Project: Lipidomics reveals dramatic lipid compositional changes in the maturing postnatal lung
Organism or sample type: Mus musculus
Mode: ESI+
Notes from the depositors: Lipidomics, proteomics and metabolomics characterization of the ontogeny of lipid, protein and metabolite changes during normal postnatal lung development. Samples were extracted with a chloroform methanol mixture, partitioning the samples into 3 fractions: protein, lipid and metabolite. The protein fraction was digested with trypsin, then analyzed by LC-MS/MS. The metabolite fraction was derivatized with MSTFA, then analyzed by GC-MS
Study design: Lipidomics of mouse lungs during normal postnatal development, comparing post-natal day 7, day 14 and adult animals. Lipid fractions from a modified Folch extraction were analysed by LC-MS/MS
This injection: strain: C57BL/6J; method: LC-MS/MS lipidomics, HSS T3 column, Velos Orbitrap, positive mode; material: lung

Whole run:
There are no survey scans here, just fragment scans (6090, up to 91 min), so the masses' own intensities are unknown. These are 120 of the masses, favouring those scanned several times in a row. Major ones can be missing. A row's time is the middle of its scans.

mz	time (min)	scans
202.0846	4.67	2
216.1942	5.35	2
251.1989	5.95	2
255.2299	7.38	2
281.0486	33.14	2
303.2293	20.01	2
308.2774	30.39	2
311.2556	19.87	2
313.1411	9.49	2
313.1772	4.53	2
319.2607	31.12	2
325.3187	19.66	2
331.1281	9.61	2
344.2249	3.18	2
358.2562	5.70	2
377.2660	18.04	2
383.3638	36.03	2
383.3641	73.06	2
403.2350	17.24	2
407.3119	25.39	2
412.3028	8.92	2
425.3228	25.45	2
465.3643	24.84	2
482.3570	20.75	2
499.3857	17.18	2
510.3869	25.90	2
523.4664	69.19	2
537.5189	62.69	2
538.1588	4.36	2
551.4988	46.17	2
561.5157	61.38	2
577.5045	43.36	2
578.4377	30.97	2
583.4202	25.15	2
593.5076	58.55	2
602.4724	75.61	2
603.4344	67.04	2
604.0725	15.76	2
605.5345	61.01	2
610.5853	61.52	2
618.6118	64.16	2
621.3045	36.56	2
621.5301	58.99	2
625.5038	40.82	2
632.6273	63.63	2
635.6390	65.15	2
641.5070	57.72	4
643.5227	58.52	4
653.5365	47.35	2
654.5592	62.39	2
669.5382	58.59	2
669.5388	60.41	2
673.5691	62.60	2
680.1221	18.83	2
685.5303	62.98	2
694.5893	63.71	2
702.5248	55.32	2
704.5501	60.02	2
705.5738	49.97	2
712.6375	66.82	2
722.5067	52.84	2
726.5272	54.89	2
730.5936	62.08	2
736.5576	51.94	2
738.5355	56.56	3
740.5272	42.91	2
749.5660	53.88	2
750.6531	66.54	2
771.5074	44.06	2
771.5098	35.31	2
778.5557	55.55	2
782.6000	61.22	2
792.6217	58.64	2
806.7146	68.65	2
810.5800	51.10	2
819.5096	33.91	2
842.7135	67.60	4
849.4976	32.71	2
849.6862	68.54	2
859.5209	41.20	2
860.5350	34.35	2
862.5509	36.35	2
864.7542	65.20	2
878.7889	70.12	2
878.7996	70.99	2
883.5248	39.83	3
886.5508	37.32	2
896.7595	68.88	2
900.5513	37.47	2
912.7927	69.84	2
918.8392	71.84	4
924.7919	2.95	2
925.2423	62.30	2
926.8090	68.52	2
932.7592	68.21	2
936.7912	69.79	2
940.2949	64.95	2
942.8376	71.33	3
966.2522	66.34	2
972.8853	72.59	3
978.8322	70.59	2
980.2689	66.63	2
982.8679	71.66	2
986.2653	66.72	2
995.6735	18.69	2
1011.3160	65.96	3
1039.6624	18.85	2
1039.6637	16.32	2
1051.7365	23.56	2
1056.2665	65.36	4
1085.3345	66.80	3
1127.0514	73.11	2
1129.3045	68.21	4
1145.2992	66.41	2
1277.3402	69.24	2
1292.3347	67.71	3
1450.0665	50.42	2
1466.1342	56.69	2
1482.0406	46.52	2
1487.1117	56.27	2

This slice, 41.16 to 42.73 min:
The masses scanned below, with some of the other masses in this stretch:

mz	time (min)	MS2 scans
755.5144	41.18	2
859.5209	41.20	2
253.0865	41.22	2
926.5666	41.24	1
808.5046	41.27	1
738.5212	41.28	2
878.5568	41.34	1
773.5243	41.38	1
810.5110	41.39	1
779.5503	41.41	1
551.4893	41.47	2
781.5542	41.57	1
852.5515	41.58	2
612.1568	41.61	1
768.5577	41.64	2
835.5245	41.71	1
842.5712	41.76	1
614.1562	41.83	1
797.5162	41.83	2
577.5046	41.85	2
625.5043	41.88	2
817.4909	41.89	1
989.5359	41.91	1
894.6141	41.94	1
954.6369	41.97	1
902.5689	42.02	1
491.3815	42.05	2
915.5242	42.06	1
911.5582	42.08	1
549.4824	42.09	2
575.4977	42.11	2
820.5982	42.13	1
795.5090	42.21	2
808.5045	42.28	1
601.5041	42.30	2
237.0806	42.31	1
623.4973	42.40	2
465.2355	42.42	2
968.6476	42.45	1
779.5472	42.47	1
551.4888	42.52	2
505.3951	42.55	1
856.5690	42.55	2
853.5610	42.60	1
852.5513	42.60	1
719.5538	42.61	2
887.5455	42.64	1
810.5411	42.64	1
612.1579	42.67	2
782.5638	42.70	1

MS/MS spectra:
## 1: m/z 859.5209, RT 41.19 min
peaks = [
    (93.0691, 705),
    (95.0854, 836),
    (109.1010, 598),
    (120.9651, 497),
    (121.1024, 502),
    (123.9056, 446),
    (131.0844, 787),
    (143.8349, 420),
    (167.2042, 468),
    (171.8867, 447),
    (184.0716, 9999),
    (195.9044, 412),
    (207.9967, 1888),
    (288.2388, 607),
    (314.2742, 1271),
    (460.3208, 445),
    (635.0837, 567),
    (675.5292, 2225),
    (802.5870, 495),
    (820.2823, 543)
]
A weak lead: PS 42:9, C48H76NO10P, [M+H]+. What was isolated is the M+1 isotope of that ion. (p = 0.53)

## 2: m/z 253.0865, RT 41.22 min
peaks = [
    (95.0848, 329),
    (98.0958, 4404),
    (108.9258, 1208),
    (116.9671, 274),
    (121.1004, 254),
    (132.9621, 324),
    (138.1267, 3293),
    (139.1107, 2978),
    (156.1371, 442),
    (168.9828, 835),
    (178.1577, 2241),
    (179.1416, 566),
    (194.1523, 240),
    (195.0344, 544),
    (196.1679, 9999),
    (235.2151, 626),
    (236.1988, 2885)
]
Fragments with one fitting formula: 139.1107 C9H15O+, 98.0958 C6H12N+.

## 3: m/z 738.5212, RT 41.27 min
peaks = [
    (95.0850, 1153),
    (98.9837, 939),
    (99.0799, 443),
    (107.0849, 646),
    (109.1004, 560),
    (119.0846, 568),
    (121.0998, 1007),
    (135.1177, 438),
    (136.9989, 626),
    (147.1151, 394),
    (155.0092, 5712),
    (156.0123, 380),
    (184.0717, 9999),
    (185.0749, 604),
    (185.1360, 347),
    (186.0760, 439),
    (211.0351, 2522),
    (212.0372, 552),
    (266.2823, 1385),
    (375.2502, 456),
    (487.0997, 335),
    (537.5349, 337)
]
Tentative composition C38H77NO10P+. A better scan would help confirm this. (p = 0.75).
Annotated peaks: 95.0850 C7H11+ | 98.9837 H4O4P+ | 99.0799 C6H11O+ | 107.0849 C8H11+ | 109.1004 C8H13+ | 119.0846 C9H11+ | 121.0998 C9H13+ | 136.9989 C3H6O4P+ | 155.0092 C3H8O5P+ | 184.0717 C5H15NO4P+ | 211.0351 C6H12O6P+ | 266.2823 C18H36N+ | 375.2502 C23H35O4+

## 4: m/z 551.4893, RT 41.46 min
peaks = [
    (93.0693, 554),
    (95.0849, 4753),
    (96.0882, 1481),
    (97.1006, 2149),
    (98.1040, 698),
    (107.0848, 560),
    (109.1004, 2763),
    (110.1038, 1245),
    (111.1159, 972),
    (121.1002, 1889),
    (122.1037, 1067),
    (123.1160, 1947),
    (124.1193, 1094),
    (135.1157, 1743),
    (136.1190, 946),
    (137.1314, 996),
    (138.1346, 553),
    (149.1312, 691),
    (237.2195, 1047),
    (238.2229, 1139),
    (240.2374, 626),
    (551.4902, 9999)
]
Fragments with one fitting formula: 149.1312 C11H17+, 137.1314 C10H17+, 135.1157 C10H15+, 123.1160 C9H15+, 121.1002 C9H13+, 111.1159 C8H15+, 109.1004 C8H13+, 107.0848 C8H11+, 97.1006 C7H13+, 95.0849 C7H11+, 93.0693 C7H9+. Ranked ion formulas (unconfirmed): C37H63N2O+ 0.13.

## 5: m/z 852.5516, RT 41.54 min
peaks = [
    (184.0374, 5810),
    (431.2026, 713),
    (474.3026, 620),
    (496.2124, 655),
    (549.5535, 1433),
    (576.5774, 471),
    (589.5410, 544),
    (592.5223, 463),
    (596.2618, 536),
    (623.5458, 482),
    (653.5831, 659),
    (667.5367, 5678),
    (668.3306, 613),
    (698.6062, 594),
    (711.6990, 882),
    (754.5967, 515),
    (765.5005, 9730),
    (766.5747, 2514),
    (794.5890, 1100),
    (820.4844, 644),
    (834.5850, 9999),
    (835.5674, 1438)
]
Tentative composition C43H83NO13P+.

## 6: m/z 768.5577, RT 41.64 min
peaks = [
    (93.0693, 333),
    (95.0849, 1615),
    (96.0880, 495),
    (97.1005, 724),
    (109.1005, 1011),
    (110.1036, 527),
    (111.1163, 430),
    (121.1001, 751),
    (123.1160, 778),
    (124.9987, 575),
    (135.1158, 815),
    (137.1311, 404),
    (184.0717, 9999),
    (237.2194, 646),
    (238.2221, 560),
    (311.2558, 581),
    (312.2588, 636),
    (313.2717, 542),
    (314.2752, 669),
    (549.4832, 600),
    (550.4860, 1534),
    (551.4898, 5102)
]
Fragments with one fitting formula: 135.1158 C10H15+, 123.1160 C9H15+, 121.1001 C9H13+, 109.1005 C8H13+, 97.1005 C7H13+, 95.0849 C7H11+.

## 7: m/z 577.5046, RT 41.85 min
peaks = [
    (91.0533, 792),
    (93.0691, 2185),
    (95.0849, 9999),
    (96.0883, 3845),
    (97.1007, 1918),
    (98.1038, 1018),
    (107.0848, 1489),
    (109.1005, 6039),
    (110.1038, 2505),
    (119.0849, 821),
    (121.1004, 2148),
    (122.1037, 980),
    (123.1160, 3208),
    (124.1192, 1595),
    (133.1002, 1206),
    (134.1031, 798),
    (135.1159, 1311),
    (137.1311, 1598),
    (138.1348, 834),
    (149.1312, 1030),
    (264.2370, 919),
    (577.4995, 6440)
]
Fragments with one fitting formula: 149.1312 C11H17+, 137.1311 C10H17+, 135.1159 C10H15+, 133.1002 C10H13+, 123.1160 C9H15+, 121.1004 C9H13+, 119.0849 C9H11+, 109.1005 C8H13+, 107.0848 C8H11+, 97.1007 C7H13+, 95.0849 C7H11+, 93.0691 C7H9+, 91.0533 C7H7+.

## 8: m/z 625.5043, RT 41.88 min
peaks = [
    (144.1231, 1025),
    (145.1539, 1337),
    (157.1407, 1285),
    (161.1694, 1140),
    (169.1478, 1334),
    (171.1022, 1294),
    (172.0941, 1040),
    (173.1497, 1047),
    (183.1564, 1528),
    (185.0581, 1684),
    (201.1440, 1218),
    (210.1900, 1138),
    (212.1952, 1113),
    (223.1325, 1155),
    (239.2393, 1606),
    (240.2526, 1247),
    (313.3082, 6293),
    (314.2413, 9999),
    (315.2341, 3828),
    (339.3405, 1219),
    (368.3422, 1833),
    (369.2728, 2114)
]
Fragments with one fitting formula: 144.1231 C5H14N5+.

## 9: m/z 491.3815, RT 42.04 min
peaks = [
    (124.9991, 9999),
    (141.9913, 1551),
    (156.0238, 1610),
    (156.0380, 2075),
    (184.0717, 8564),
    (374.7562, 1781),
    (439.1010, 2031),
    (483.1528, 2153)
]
Ranked ion formulas (unconfirmed): C27H56O5P+ 0.10.

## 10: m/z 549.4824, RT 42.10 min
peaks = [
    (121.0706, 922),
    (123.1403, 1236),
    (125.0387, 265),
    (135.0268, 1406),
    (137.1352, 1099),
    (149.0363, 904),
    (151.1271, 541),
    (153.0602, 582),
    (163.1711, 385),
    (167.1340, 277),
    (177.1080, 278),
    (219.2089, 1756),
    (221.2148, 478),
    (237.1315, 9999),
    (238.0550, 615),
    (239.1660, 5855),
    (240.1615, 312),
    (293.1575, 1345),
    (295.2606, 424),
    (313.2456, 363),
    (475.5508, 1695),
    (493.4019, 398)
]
Ion formula C35H65O4+; adduct and structure open. A better scan would help confirm this.

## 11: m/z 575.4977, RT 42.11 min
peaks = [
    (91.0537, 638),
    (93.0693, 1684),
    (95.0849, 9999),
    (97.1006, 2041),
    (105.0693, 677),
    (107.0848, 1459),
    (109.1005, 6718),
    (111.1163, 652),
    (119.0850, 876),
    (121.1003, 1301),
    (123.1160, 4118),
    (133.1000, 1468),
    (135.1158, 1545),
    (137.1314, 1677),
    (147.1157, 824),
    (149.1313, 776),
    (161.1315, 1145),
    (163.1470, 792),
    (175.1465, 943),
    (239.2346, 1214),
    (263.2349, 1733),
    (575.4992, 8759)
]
Tentative composition C37H67O4+. (p = 0.56).
Annotated peaks: 91.0537 C7H7+ | 93.0693 C7H9+ | 95.0849 C7H11+ | 97.1006 C7H13+ | 105.0693 C8H9+ | 107.0848 C8H11+ | 109.1005 C8H13+ | 111.1163 C8H15+ | 119.0850 C9H11+ | 121.1003 C9H13+ | 123.1160 C9H15+ | 133.1000 C10H13+ | 135.1158 C10H15+ | 137.1314 C10H17+ | 147.1157 C11H15+ | 149.1313 C11H17+ | 161.1315 C12H17+ | 163.1470 C12H19+ | 175.1465 C13H19+ | 239.2346 C16H31O+ | 263.2349 C18H31O+ | 575.4992 C37H67O4+ (precursor)

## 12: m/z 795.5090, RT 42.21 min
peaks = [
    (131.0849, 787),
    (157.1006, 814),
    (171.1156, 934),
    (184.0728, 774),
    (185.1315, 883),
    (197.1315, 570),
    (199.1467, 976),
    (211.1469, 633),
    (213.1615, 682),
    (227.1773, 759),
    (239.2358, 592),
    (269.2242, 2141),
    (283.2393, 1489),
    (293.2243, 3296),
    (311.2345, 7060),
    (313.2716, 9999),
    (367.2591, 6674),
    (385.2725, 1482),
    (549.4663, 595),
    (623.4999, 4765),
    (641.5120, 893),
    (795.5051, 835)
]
Ion C44H76O10P+, likely [M+H-H2O]+ of C44H77O11P; structure open. (p = 0.94). Likely class: Glycerophospholipids.
Annotated peaks: 131.0849 C10H11+ | 157.1006 C12H13+ | 171.1156 C13H15+ | 185.1315 C14H17+ | 197.1315 C15H17+ | 199.1467 C15H19+ | 211.1469 C16H19+ | 213.1615 C16H21+ | 227.1773 C17H23+ | 239.2358 C16H31O+ | 269.2242 C20H29+ | 283.2393 C21H31+ | 293.2243 C22H29+ | 311.2345 C22H31O+ | 313.2716 C19H37O3+ | 385.2725 C25H37O3+ | 623.4999 C41H67O4+ loss of C3H9O6P | 641.5120 C41H69O5+ loss of C3H7O5P | 795.5051 C44H76O10P+ (precursor)

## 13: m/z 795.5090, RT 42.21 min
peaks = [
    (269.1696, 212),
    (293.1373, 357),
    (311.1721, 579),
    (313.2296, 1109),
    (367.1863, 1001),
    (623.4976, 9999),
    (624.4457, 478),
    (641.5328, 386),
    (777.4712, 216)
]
Ion formula C44H76O10P+; adduct and structure open.

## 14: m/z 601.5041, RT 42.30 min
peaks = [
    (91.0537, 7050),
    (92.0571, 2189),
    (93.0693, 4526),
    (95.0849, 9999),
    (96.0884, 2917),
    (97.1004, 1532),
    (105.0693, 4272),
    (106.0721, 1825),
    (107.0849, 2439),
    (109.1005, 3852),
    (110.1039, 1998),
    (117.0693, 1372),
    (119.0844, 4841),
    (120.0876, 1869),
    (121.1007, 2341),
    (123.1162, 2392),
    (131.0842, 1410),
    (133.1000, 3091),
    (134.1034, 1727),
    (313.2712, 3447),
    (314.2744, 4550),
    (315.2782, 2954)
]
Fragments with one fitting formula: 133.1000 C10H13+, 131.0842 C10H11+, 123.1162 C9H15+, 121.1007 C9H13+, 119.0844 C9H11+, 117.0693 C9H9+, 109.1005 C8H13+, 107.0849 C8H11+, 105.0693 C8H9+, 97.1004 C7H13+, 95.0849 C7H11+, 93.0693 C7H9+, 91.0537 C7H7+. Often a marker: 91.0537 (benzyl or tropylium); isomers are possible.

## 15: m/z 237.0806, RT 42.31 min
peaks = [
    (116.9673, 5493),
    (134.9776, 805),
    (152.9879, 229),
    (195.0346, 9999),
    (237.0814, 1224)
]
Likely inorganic or metal-containing ion. (p = 0.93)

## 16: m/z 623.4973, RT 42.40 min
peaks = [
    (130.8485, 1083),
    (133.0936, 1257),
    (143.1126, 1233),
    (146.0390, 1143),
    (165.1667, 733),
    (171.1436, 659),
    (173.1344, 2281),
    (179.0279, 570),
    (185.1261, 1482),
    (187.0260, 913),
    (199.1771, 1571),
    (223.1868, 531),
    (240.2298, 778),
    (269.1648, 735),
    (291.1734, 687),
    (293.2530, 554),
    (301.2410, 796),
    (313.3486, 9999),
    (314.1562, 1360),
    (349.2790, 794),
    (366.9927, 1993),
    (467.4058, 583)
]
Ion formula C41H67O4+; adduct and structure open. A better scan would help confirm this. Much of the strong signal is not assigned to this ion.

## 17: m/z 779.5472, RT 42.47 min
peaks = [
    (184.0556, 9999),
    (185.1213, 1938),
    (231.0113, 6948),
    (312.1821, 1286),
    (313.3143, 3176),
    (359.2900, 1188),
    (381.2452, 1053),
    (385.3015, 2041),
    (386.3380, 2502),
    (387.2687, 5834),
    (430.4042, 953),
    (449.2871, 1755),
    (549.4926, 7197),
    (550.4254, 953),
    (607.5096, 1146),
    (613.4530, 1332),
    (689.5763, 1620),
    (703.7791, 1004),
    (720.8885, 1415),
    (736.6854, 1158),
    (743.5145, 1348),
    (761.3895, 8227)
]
A weak lead: PS 34:1, C40H76NO10P, [M+NH4]+.

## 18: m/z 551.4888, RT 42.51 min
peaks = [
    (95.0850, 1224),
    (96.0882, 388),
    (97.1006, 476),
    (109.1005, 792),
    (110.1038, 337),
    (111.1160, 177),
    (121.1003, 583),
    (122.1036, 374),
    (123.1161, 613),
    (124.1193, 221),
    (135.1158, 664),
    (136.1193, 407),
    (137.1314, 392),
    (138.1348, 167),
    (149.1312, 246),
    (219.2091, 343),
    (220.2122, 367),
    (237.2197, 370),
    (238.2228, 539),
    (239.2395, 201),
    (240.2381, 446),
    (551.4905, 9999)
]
Fragments with one fitting formula: 149.1312 C11H17+, 137.1314 C10H17+, 135.1158 C10H15+, 123.1161 C9H15+, 121.1003 C9H13+, 111.1160 C8H15+, 109.1005 C8H13+, 97.1006 C7H13+, 95.0850 C7H11+.

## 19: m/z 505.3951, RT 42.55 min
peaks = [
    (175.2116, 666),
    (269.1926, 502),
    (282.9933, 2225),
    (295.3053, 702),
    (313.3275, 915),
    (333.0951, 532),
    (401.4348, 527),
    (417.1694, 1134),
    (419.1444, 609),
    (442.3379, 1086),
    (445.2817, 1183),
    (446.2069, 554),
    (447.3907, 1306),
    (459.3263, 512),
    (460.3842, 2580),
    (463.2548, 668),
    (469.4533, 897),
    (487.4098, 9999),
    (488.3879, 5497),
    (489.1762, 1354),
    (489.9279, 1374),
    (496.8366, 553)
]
Tentative composition C30H53N2O4+. A better scan would help confirm this. Much of the strong signal is not assigned to this ion.

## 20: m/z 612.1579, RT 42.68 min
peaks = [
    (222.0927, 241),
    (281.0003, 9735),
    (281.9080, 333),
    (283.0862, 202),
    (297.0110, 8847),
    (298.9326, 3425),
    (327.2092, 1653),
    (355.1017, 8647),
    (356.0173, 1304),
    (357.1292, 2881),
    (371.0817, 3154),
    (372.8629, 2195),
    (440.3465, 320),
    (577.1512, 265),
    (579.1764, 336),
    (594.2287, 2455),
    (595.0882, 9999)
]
Likely siloxane background ion. A better scan would help confirm this. (p = 0.93)

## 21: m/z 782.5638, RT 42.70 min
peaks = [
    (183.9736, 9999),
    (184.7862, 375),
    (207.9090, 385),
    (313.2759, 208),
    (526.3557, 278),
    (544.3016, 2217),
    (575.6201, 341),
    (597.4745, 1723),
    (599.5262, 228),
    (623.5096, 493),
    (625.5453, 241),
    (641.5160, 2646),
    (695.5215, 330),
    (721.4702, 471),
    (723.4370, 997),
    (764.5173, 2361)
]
Tentative composition C44H81NO8P+. Much of the strong signal is not assigned to this ion.

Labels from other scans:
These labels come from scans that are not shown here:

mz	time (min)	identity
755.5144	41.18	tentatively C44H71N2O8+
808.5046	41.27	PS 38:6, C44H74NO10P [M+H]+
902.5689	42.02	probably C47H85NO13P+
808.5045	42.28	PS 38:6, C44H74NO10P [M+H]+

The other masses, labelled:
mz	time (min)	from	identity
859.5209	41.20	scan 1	perhaps an isotope peak of C48H77NO10P+
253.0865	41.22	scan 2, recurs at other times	not assigned (perhaps background, or a peak's tail)
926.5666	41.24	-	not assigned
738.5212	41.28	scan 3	tentatively C38H77NO10P+
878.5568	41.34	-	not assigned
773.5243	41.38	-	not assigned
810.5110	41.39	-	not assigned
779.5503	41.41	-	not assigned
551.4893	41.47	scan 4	not assigned
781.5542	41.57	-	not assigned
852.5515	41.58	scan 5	tentatively C43H83NO13P+
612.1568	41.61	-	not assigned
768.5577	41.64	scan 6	not assigned
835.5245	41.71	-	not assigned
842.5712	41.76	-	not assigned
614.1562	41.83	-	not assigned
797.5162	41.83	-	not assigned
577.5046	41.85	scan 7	not assigned
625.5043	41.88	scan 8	not assigned
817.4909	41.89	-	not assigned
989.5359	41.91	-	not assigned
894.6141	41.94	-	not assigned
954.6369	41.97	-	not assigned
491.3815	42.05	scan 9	not assigned
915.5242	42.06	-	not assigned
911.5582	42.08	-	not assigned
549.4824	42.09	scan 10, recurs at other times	probably C35H65O4+ (perhaps background, or a peak's tail)
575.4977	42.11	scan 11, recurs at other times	tentatively C37H67O4+ (perhaps background, or a peak's tail)
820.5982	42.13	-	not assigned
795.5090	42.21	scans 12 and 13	probably C44H77O11P [M+H-H2O]+
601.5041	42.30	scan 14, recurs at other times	not assigned (perhaps background, or a peak's tail)
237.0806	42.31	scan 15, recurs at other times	probably an inorganic or metal-containing ion (perhaps background, or a peak's tail)
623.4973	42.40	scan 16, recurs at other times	probably C41H67O4+ (the spectrum may be mixed) (perhaps background, or a peak's tail)
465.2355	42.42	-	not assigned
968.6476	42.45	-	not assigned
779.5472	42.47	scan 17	tentatively PS 34:1, C40H76NO10P [M+NH4]+
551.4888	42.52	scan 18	not assigned
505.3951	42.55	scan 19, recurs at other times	tentatively C30H53N2O4+ (the spectrum may be mixed) (perhaps background, or a peak's tail)
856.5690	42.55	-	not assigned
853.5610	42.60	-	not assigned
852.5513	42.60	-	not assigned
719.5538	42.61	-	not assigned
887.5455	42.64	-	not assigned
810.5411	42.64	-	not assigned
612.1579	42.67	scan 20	probably a siloxane background ion
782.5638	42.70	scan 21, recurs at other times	tentatively C44H81NO8P+ (the spectrum may be mixed) (perhaps background, or a peak's tail)